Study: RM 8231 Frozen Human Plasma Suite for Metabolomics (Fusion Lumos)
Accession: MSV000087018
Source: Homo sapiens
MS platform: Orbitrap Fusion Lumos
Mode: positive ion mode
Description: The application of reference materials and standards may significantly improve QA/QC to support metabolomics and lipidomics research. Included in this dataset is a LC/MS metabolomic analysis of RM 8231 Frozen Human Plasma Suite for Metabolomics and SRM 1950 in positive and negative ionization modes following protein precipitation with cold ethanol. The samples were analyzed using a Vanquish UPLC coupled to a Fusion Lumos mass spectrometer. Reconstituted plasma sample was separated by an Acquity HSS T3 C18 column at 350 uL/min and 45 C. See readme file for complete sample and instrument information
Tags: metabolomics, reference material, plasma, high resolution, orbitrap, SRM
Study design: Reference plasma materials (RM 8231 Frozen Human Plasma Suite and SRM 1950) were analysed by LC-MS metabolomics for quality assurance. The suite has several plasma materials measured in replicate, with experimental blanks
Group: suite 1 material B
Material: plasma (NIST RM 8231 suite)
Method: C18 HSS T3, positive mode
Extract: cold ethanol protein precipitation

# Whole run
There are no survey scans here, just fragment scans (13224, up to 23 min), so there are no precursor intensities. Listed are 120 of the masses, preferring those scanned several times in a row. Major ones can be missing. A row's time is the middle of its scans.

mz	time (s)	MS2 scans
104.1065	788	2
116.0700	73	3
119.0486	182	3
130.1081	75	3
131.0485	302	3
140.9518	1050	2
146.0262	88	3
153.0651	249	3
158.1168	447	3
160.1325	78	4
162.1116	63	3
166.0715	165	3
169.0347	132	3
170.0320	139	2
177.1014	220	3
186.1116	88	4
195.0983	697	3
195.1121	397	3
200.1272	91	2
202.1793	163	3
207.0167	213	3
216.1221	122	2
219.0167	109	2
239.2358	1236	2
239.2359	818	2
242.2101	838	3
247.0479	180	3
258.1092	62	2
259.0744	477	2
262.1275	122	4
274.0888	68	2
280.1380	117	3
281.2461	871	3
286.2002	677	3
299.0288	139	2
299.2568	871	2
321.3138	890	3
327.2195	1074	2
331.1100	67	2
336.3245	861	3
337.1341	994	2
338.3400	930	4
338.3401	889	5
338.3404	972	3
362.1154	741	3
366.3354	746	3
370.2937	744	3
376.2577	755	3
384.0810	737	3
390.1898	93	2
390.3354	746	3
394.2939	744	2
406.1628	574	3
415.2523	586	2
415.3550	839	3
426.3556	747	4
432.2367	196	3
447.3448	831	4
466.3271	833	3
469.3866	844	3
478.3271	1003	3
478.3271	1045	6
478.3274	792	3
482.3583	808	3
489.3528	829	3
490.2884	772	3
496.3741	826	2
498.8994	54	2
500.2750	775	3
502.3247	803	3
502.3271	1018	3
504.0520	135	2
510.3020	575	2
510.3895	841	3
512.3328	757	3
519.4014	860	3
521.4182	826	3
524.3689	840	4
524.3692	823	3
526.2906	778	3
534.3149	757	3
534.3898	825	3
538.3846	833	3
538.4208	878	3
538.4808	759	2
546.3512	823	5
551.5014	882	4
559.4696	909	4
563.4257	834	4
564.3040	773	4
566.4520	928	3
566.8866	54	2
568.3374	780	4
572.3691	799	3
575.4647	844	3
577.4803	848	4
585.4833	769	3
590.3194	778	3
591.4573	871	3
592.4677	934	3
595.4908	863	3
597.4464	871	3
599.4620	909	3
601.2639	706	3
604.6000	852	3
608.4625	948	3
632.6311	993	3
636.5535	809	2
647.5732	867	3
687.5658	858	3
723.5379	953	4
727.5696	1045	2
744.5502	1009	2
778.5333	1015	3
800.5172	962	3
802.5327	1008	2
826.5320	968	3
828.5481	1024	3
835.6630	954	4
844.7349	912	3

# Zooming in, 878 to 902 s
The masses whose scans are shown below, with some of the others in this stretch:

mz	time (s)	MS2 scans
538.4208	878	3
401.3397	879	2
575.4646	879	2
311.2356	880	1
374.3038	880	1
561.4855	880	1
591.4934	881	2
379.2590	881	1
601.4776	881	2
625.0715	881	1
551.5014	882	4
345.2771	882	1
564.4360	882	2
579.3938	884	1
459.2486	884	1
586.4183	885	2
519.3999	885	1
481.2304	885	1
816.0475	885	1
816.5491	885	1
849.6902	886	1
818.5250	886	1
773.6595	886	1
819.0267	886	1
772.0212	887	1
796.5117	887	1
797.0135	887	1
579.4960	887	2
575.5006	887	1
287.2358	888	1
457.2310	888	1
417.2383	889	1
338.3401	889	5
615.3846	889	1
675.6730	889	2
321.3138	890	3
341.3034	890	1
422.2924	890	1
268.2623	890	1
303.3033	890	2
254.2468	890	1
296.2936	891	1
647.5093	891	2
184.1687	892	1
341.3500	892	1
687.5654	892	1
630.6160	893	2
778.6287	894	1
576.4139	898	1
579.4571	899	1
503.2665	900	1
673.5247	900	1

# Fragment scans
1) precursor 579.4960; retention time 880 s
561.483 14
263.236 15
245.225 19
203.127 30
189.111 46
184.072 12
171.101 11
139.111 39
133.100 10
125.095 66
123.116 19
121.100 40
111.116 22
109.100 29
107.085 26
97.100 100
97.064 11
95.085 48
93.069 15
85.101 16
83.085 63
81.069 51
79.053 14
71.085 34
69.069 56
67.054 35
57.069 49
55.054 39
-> Tentative composition C36H67O5+. Another ion of the same compound would help confirm this.
Peak formulas, by exact mass: m/z 561.483 C36H65O4+ (loss of H2O); m/z 263.236 C18H31O+; m/z 245.225 C18H29+; m/z 203.127 C10H19O4+; m/z 189.111 C9H17O4+; m/z 171.101 C9H15O3+; m/z 139.111 C9H15O+; m/z 133.100 C10H13+; m/z 125.095 C8H13O+; m/z 123.116 C9H15+; m/z 121.100 C9H13+; m/z 111.116 C8H15+; m/z 109.100 C8H13+; m/z 107.085 C8H11+; m/z 97.100 C7H13+; m/z 97.064 C6H9O+; m/z 95.085 C7H11+; m/z 93.069 C7H9+; m/z 85.101 C6H13+; m/z 83.085 C6H11+; m/z 81.069 C6H9+; m/z 79.053 C6H7+; m/z 71.085 C5H11+; m/z 69.069 C5H9+; m/z 67.054 C5H7+; m/z 57.069 C4H9+; m/z 55.054 C4H7+

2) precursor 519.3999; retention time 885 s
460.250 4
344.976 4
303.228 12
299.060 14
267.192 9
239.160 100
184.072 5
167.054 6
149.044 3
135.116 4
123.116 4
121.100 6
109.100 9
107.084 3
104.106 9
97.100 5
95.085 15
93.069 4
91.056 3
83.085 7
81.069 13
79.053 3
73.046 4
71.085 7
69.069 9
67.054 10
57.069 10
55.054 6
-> Reads as siloxane background ion. This scan alone may not settle the call.

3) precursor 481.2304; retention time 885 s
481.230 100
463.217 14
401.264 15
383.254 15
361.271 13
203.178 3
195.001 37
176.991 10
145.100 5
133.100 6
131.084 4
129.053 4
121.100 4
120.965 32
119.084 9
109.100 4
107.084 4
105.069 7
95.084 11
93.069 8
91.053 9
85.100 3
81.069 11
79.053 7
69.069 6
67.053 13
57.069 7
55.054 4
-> Likely the lipid LPA 20:4 (C23H39O7P, [M+Na]+).
Peak formulas, by exact mass: m/z 481.230 precursor; m/z 463.217 C23H37NaO6P+ (loss of H2O); m/z 401.264 C23H38NaO4+ (loss of HPO3); m/z 383.254 C23H36NaO3+ (loss of H3PO4); m/z 203.178 C15H23+; m/z 195.001 C3H9NaO6P+; m/z 176.991 C3H7NaO5P+; m/z 145.100 C11H13+; m/z 133.100 C10H13+; m/z 131.084 C10H11+; m/z 129.053 C6H9O3+; m/z 121.100 C9H13+; m/z 119.084 C9H11+; m/z 109.100 C8H13+; m/z 107.084 C8H11+; m/z 105.069 C8H9+; m/z 95.084 C7H11+; m/z 93.069 C7H9+; m/z 91.053 C7H7+; m/z 85.100 C6H13+; m/z 81.069 C6H9+; m/z 79.053 C6H7+; m/z 69.069 C5H9+; m/z 67.053 C5H7+; m/z 57.069 C4H9+; m/z 55.054 C4H7+

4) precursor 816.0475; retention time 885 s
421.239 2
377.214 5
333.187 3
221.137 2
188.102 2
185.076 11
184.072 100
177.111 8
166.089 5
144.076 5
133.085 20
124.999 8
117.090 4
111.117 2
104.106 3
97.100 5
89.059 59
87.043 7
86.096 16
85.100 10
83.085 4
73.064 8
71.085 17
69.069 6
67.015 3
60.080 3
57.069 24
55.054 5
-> Small ions: 144.076 C5H10N3O2+, 133.085 C6H13O3+, 89.059 C4H9O2+, 87.043 C4H7O2+, 86.096 C5H12N+, 85.100 C6H13+, 73.064 C4H9O+, 71.085 C5H11+, 69.069 C5H9+, 57.069 C4H9+. Commonly read as 133.085 (polyethylene glycol unit), 89.059 (polyethylene glycol unit), though other structures fit.

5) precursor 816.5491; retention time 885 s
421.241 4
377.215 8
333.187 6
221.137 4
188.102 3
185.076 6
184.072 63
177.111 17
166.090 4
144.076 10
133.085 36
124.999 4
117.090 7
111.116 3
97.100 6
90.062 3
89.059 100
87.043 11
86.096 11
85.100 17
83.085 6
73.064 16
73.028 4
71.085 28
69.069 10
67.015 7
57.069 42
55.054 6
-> Tentative composition C45H80NNaO8P+. Another ion of the same compound would help confirm this.
Peak formulas, by exact mass: m/z 117.090 C6H13O2+; m/z 97.100 C7H13+; m/z 87.043 C4H7O2+; m/z 86.096 C5H12N+; m/z 85.100 C6H13+; m/z 83.085 C6H11+; m/z 73.064 C4H9O+; m/z 71.085 C5H11+; m/z 69.069 C5H9+; m/z 67.015 C2H4NaO+; m/z 57.069 C4H9+; m/z 55.054 C4H7+

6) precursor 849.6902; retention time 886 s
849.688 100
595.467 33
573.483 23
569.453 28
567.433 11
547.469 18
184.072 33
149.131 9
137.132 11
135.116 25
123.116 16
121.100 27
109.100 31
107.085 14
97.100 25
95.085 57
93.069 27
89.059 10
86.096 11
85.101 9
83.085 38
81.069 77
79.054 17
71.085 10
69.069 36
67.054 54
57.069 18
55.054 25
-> Small ions: 149.131 C11H17+, 135.116 C10H15+, 123.116 C9H15+, 121.100 C9H13+, 109.100 C8H13+, 107.085 C8H11+, 97.100 C7H13+, 95.085 C7H11+, 93.069 C7H9+, 89.059 C4H9O2+, 86.096 C5H12N+, 85.101 C6H13+, 83.085 C6H11+, 81.069 C6H9+, 79.054 C6H7+, 71.085 C5H11+, 69.069 C5H9+, 67.054 C5H7+, 57.069 C4H9+, 55.054 C4H7+.

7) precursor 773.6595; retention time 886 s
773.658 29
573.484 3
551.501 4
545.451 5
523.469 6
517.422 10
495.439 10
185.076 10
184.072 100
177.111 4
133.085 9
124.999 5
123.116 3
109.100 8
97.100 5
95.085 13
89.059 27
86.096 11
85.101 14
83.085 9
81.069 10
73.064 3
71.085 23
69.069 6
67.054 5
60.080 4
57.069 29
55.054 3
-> Small ions: 133.085 C6H13O3+, 109.100 C8H13+, 95.085 C7H11+, 89.059 C4H9O2+, 86.096 C5H12N+, 85.101 C6H13+, 83.085 C6H11+, 81.069 C6H9+, 71.085 C5H11+, 69.069 C5H9+, 67.054 C5H7+, 57.069 C4H9+. Commonly read as 89.059 (polyethylene glycol unit), though other structures fit.

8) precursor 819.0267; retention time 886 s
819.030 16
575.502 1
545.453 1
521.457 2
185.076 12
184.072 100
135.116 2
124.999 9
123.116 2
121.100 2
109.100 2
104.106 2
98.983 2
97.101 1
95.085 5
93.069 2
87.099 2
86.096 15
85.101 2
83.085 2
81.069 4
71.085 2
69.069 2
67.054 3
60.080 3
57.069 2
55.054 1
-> Small ions: 95.085 C7H11+, 86.096 C5H12N+.

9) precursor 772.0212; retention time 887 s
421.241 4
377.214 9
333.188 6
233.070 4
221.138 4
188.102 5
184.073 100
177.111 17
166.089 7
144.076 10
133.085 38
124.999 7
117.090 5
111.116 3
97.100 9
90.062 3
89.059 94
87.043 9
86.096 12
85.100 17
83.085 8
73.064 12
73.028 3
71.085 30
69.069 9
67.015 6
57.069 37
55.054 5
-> Small ions: 144.076 C5H10N3O2+, 133.085 C6H13O3+, 117.090 C6H13O2+, 97.100 C7H13+, 89.059 C4H9O2+, 87.043 C4H7O2+, 86.096 C5H12N+, 85.100 C6H13+, 83.085 C6H11+, 73.064 C4H9O+, 71.085 C5H11+, 69.069 C5H9+, 57.069 C4H9+, 55.054 C4H7+. Commonly read as 133.085 (polyethylene glycol unit), 89.059 (polyethylene glycol unit), though other structures fit.

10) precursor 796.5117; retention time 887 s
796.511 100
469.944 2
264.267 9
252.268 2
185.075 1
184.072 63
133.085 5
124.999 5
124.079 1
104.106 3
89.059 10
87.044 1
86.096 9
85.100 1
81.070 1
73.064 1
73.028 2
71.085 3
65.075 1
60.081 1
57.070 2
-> Small ions: 133.085 C6H13O3+, 89.059 C4H9O2+, 86.096 C5H12N+. Commonly read as 89.059 (polyethylene glycol unit), though other structures fit.

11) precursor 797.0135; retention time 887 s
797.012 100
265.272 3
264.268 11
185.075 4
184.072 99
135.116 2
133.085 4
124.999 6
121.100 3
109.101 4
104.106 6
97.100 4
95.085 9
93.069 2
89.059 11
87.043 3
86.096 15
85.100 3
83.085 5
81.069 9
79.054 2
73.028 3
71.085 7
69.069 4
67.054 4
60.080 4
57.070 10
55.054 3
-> Small ions: 104.106 C5H14NO+, 95.085 C7H11+, 89.059 C4H9O2+, 86.096 C5H12N+, 83.085 C6H11+, 81.069 C6H9+, 71.085 C5H11+, 57.070 C4H9+.

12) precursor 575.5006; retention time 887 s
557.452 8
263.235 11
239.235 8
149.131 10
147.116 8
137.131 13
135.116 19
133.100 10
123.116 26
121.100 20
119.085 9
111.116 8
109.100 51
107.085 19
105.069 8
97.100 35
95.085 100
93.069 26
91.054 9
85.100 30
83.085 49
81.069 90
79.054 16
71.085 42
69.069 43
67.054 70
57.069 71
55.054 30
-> C37H67O4+; most likely C37H68O5 as [M+H-H2O]+. No structure assigned. Class: Glycerolipids.
Peak formulas, by exact mass: m/z 263.235 C18H31O+; m/z 239.235 C16H31O+; m/z 149.131 C11H17+; m/z 147.116 C11H15+; m/z 137.131 C10H17+; m/z 135.116 C10H15+; m/z 133.100 C10H13+; m/z 123.116 C9H15+; m/z 121.100 C9H13+; m/z 119.085 C9H11+; m/z 111.116 C8H15+; m/z 109.100 C8H13+; m/z 107.085 C8H11+; m/z 105.069 C8H9+; m/z 97.100 C7H13+; m/z 95.085 C7H11+; m/z 93.069 C7H9+; m/z 91.054 C7H7+; m/z 85.100 C6H13+; m/z 83.085 C6H11+; m/z 81.069 C6H9+; m/z 79.054 C6H7+; m/z 71.085 C5H11+; m/z 69.069 C5H9+; m/z 67.054 C5H7+; m/z 57.069 C4H9+; m/z 55.054 C4H7+

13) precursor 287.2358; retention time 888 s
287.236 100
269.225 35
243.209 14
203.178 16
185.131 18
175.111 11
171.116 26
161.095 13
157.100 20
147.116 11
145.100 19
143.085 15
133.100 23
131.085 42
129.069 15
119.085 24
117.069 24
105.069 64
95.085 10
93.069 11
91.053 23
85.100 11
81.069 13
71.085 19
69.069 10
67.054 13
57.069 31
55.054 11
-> Ion formula C20H31O+; adduct and structure open.
Peak formulas, by exact mass: m/z 287.236 precursor; m/z 269.225 C20H29+ (loss of H2O); m/z 243.209 C18H27+ (loss of C2H4O); m/z 203.178 C15H23+ (loss of C5H8O); m/z 185.131 C14H17+ (loss of C6H14O); m/z 175.111 C12H15O+ (loss of C8H16); m/z 171.116 C13H15+ (loss of C7H16O); m/z 161.095 C11H13O+ (loss of C9H18); m/z 157.100 C12H13+ (loss of C8H18O); m/z 147.116 C11H15+ (loss of C9H16O); m/z 145.100 C11H13+ (loss of C9H18O); m/z 143.085 C11H11+ (loss of C9H20O); m/z 133.100 C10H13+ (loss of C10H18O); m/z 131.085 C10H11+ (loss of C10H20O); m/z 129.069 C10H9+ (loss of C10H22O); m/z 119.085 C9H11+ (loss of C11H20O); m/z 117.069 C9H9+ (loss of C11H22O); m/z 105.069 C8H9+ (loss of C12H22O); m/z 95.085 C7H11+ (loss of C13H20O); m/z 93.069 C7H9+ (loss of C13H22O); m/z 91.053 C7H7+ (loss of C13H24O); m/z 85.100 C6H13+; m/z 81.069 C6H9+; m/z 71.085 C5H11+; m/z 69.069 C5H9+; m/z 67.054 C5H7+; m/z 57.069 C4H9+; m/z 55.054 C4H7+

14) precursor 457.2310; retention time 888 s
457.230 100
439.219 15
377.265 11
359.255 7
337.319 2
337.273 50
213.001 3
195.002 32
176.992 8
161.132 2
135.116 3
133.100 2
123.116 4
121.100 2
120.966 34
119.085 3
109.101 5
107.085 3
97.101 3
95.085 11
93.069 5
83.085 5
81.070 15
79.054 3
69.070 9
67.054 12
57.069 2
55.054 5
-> Ion formula C21H39NaO7P+; adduct and structure open. Class: Glycerophospholipids.
Peak formulas, by exact mass: m/z 457.230 precursor; m/z 439.219 C21H37NaO6P+ (loss of H2O); m/z 195.002 C3H9NaO6P+; m/z 176.992 C3H7NaO5P+; m/z 161.132 C12H17+; m/z 135.116 C10H15+; m/z 133.100 C10H13+; m/z 123.116 C9H15+; m/z 121.100 C9H13+; m/z 119.085 C9H11+; m/z 109.101 C8H13+; m/z 107.085 C8H11+; m/z 97.101 C7H13+; m/z 95.085 C7H11+; m/z 93.069 C7H9+; m/z 83.085 C6H11+; m/z 81.070 C6H9+; m/z 79.054 C6H7+; m/z 69.070 C5H9+; m/z 67.054 C5H7+; m/z 55.054 C4H7+

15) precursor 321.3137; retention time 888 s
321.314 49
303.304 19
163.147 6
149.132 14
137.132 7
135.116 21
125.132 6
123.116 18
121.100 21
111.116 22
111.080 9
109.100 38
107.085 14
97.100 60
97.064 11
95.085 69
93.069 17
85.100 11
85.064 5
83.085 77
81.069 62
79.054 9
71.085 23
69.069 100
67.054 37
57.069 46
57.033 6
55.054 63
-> Ion formula C22H41O+; adduct and structure open. Class: Fatty Acyls. May be an in-source fragment.
Peak formulas, by exact mass: m/z 321.314 precursor; m/z 163.147 C12H19+ (loss of C10H22O); m/z 149.132 C11H17+ (loss of C11H24O); m/z 137.132 C10H17+ (loss of C12H24O); m/z 135.116 C10H15+ (loss of C12H26O); m/z 125.132 C9H17+ (loss of C13H24O); m/z 123.116 C9H15+ (loss of C13H26O); m/z 121.100 C9H13+; m/z 111.116 C8H15+; m/z 111.080 C7H11O+; m/z 109.100 C8H13+; m/z 107.085 C8H11+; m/z 97.100 C7H13+; m/z 97.064 C6H9O+; m/z 95.085 C7H11+; m/z 93.069 C7H9+; m/z 85.100 C6H13+; m/z 85.064 C5H9O+; m/z 83.085 C6H11+; m/z 81.069 C6H9+; m/z 79.054 C6H7+; m/z 71.085 C5H11+; m/z 69.069 C5H9+; m/z 67.054 C5H7+; m/z 57.069 C4H9+; m/z 57.033 C3H5O+; m/z 55.054 C4H7+

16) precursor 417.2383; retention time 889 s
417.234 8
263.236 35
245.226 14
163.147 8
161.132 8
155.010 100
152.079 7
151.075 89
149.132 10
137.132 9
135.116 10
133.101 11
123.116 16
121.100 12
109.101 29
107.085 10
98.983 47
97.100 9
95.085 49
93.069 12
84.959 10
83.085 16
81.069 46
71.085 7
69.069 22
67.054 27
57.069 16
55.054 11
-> Tentative composition C21H38O6P+.
Possible structures for C21H37O6P [M+H]+ (probability): CPA(18:2(9Z,12Z)/0:0), CCCCCC=CCC=CCCCCCCCC(=O)OCC1COP(=O)(O)O1 (25%); not listed (75%)
Peak formulas, by exact mass: m/z 417.234 precursor; m/z 163.147 C12H19+; m/z 161.132 C12H17+; m/z 155.010 C3H8O5P+; m/z 151.075 C9H11O2+; m/z 149.132 C11H17+; m/z 137.132 C10H17+; m/z 135.116 C10H15+; m/z 133.101 C10H13+; m/z 123.116 C9H15+; m/z 121.100 C9H13+; m/z 109.101 C8H13+; m/z 107.085 C8H11+; m/z 98.983 H4O4P+; m/z 97.100 C7H13+; m/z 95.085 C7H11+; m/z 93.069 C7H9+; m/z 83.085 C6H11+; m/z 81.069 C6H9+; m/z 71.085 C5H11+; m/z 69.069 C5H9+; m/z 67.054 C5H7+; m/z 57.069 C4H9+; m/z 55.054 C4H7+

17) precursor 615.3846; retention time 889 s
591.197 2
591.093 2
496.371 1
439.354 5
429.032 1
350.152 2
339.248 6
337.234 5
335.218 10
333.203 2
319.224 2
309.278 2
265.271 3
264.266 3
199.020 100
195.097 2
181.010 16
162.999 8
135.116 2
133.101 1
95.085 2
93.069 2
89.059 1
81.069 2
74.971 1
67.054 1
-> Tentative composition C34H56NaO8+.
Peak formulas, by exact mass: m/z 439.354 C30H47O2+ (loss of C4H9NaO6); m/z 339.248 C18H36NaO4+; m/z 337.234 C20H33O4+; m/z 335.218 C20H31O4+; m/z 199.020 C6H8NaO6+; m/z 181.010 C6H6NaO5+; m/z 162.999 C6H4NaO4+

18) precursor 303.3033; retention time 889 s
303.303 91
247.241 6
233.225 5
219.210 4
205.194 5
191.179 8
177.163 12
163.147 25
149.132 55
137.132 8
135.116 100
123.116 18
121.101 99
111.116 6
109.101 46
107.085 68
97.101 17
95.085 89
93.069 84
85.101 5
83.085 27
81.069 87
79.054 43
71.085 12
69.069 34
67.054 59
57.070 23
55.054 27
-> Ion formula C22H39+; adduct and structure open. May be an in-source fragment.
Peak formulas, by exact mass: m/z 303.303 precursor; m/z 247.241 C18H31+ (loss of C4H8); m/z 233.225 C17H29+ (loss of C5H10); m/z 219.210 C16H27+ (loss of C6H12); m/z 205.194 C15H25+ (loss of C7H14); m/z 191.179 C14H23+ (loss of C8H16); m/z 177.163 C13H21+ (loss of C9H18); m/z 163.147 C12H19+ (loss of C10H20); m/z 149.132 C11H17+ (loss of C11H22); m/z 137.132 C10H17+ (loss of C12H22); m/z 135.116 C10H15+ (loss of C12H24); m/z 123.116 C9H15+ (loss of C13H24); m/z 121.101 C9H13+ (loss of C13H26); m/z 111.116 C8H15+ (loss of C14H24); m/z 109.101 C8H13+ (loss of C14H26); m/z 107.085 C8H11+ (loss of C14H28); m/z 97.101 C7H13+; m/z 95.085 C7H11+; m/z 93.069 C7H9+; m/z 85.101 C6H13+; m/z 83.085 C6H11+; m/z 81.069 C6H9+; m/z 79.054 C6H7+; m/z 71.085 C5H11+; m/z 69.069 C5H9+; m/z 67.054 C5H7+; m/z 57.070 C4H9+; m/z 55.054 C4H7+

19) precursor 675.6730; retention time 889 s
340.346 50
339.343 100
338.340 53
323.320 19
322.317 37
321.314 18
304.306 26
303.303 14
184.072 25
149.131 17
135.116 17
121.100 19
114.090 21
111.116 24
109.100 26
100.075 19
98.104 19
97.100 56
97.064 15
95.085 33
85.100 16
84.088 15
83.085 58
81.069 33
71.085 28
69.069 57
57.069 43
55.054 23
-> Ion formula C44H87N2O2+; adduct and structure open. Another ion of the same compound would help confirm this.
Peak formulas, by exact mass: m/z 338.340 C22H44NO+; m/z 321.314 C22H41O+; m/z 303.303 C22H39+; m/z 149.131 C11H17+; m/z 135.116 C10H15+; m/z 121.100 C9H13+; m/z 114.090 C6H12NO+; m/z 111.116 C8H15+; m/z 109.100 C8H13+; m/z 100.075 C5H10NO+; m/z 97.100 C7H13+; m/z 97.064 C6H9O+; m/z 95.085 C7H11+; m/z 85.100 C6H13+; m/z 83.085 C6H11+; m/z 81.069 C6H9+; m/z 71.085 C5H11+; m/z 69.069 C5H9+; m/z 57.069 C4H9+; m/z 55.054 C4H7+

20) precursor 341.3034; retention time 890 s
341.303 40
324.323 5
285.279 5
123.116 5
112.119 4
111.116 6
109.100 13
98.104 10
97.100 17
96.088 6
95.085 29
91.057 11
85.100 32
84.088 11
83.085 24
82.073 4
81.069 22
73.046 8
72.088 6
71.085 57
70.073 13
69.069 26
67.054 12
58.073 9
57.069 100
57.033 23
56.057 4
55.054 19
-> Likely the lipid MG 18:0 (C21H42O4, [M+H-H2O]+).
Peak formulas, by exact mass: m/z 341.303 precursor; m/z 123.116 C9H15+; m/z 111.116 C8H15+; m/z 109.100 C8H13+; m/z 97.100 C7H13+; m/z 95.085 C7H11+; m/z 85.100 C6H13+; m/z 83.085 C6H11+; m/z 81.069 C6H9+; m/z 71.085 C5H11+; m/z 69.069 C5H9+; m/z 67.054 C5H7+; m/z 57.069 C4H9+; m/z 57.033 C3H5O+; m/z 55.054 C4H7+

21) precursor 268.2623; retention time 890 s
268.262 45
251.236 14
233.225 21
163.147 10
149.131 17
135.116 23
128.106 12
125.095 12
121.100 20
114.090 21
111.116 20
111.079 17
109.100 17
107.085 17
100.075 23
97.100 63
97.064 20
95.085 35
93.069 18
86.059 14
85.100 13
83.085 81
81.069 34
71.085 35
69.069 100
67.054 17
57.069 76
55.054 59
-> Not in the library, but it fragments like FA 18:1 amide offset by -14.0157 = -CH2. 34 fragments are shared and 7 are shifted. That gives C17H33NO ([M+H]+). Reads as one CH2 fewer (demethylated form or lower homolog).
Peak formulas, by exact mass: m/z 268.262 precursor; m/z 251.236 C17H31O+ (loss of NH3); m/z 233.225 C17H29+ (loss of H2O + NH3); m/z 135.116 C10H15+; m/z 128.106 C7H14NO+ (loss of C10H20); m/z 125.095 C8H13O+ (loss of C9H21N); m/z 121.100 C9H13+; m/z 114.090 C6H12NO+ (loss of C11H22); m/z 111.116 C8H15+ (loss of C9H19NO); m/z 111.079 C7H11O+ (loss of C10H23N); m/z 109.100 C8H13+ (loss of C9H21NO); m/z 107.085 C8H11+; m/z 100.075 C5H10NO+ (loss of C12H24); m/z 97.100 C7H13+ (loss of C10H21NO); m/z 97.064 C6H9O+ (loss of C11H25N); m/z 95.085 C7H11+ (loss of C10H23NO); m/z 93.069 C7H9+; m/z 86.059 C4H8NO+ (loss of C13H26); m/z 85.100 C6H13+ (loss of C11H21NO); m/z 83.085 C6H11+ (loss of C11H23NO); m/z 81.069 C6H9+ (loss of C11H25NO); m/z 71.085 C5H11+ (loss of C12H23NO); m/z 69.069 C5H9+ (loss of C12H25NO); m/z 67.054 C5H7+; m/z 57.069 C4H9+; m/z 55.054 C4H7+

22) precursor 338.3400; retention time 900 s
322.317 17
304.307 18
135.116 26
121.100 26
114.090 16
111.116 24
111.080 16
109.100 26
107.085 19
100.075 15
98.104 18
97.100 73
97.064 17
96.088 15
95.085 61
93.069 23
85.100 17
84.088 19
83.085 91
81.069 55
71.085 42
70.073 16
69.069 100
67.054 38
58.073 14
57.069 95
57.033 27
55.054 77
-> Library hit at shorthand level: FA 22:1 amide | C22H43NO | [M+H]+.
Peak formulas, by exact mass: m/z 135.116 C10H15+; m/z 121.100 C9H13+; m/z 114.090 C6H12NO+; m/z 111.116 C8H15+; m/z 111.080 C7H11O+; m/z 109.100 C8H13+; m/z 107.085 C8H11+; m/z 100.075 C5H10NO+; m/z 97.100 C7H13+; m/z 97.064 C6H9O+; m/z 95.085 C7H11+; m/z 93.069 C7H9+; m/z 85.100 C6H13+; m/z 83.085 C6H11+; m/z 81.069 C6H9+; m/z 71.085 C5H11+; m/z 69.069 C5H9+; m/z 67.054 C5H7+; m/z 57.069 C4H9+; m/z 57.033 C3H5O+; m/z 55.054 C4H7+

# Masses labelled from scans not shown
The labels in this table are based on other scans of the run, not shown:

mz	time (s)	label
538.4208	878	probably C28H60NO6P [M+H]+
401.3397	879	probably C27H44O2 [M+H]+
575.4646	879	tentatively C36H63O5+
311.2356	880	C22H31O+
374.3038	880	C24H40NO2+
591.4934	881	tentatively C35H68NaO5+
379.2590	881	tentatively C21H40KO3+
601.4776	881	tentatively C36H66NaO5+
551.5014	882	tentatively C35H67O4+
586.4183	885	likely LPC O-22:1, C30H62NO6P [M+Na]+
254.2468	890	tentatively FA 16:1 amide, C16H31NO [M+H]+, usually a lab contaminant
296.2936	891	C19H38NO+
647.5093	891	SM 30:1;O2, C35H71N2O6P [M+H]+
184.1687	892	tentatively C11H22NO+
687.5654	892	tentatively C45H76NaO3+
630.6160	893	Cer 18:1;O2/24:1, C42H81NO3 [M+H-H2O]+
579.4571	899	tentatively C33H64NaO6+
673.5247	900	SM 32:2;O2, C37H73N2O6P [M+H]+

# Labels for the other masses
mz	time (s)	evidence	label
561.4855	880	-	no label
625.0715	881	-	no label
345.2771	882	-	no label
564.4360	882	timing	probably [M+H]+ of the molecule that gives 586.4183 (likely LPC O-22:1)
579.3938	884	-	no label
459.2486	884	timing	probably [M+H]+ of the molecule that gives 481.2304 (likely LPA 20:4)
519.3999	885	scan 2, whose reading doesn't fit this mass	no label
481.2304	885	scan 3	likely LPA 20:4, C23H39O7P [M+Na]+
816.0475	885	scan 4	no label
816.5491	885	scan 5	tentatively C45H80NNaO8P+
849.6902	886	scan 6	no label
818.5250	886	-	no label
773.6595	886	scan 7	no label
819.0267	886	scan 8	no label
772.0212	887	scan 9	no label
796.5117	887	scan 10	no label
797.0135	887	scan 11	no label
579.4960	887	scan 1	tentatively C36H67O5+
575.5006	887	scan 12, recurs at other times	probably C37H68O5 [M+H-H2O]+ (perhaps background, or a peak's tail)
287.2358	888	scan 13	C20H31O+
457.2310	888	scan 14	C21H39NaO7P+
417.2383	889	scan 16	tentatively C21H38O6P+
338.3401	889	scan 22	putatively FA 22:1 amide, C22H43NO [M+H]+, usually a lab contaminant
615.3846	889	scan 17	tentatively C34H56NaO8+
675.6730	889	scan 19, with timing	probably [2M+H]+ of the molecule that gives 338.3401 (putatively FA 22:1 amide), usually a lab contaminant
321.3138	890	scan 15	C22H41O+
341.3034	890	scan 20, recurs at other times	likely MG 18:0, C21H42O4 [M+H-H2O]+ (perhaps background, or a peak's tail)
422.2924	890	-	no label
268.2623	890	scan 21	probably C17H33NO [M+H]+
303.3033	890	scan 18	C22H39+
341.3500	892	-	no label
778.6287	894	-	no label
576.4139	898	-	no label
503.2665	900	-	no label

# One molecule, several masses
- At 885 s, 2 masses probably come from one molecule, likely LPC O-22:1 (C30H62NO6P): 586.4183 [M+Na]+ and 564.4360 [M+H]+.
- At 885 s, 2 masses probably come from one molecule, likely LPA 20:4 (C23H39O7P): 481.2304 [M+Na]+ and 459.2486 [M+H]+.
- At 889 s, 2 masses probably come from one molecule, putatively FA 22:1 amide (C22H43NO), usually a lab contaminant: 338.3401 [M+H]+ and 675.6730 [2M+H]+.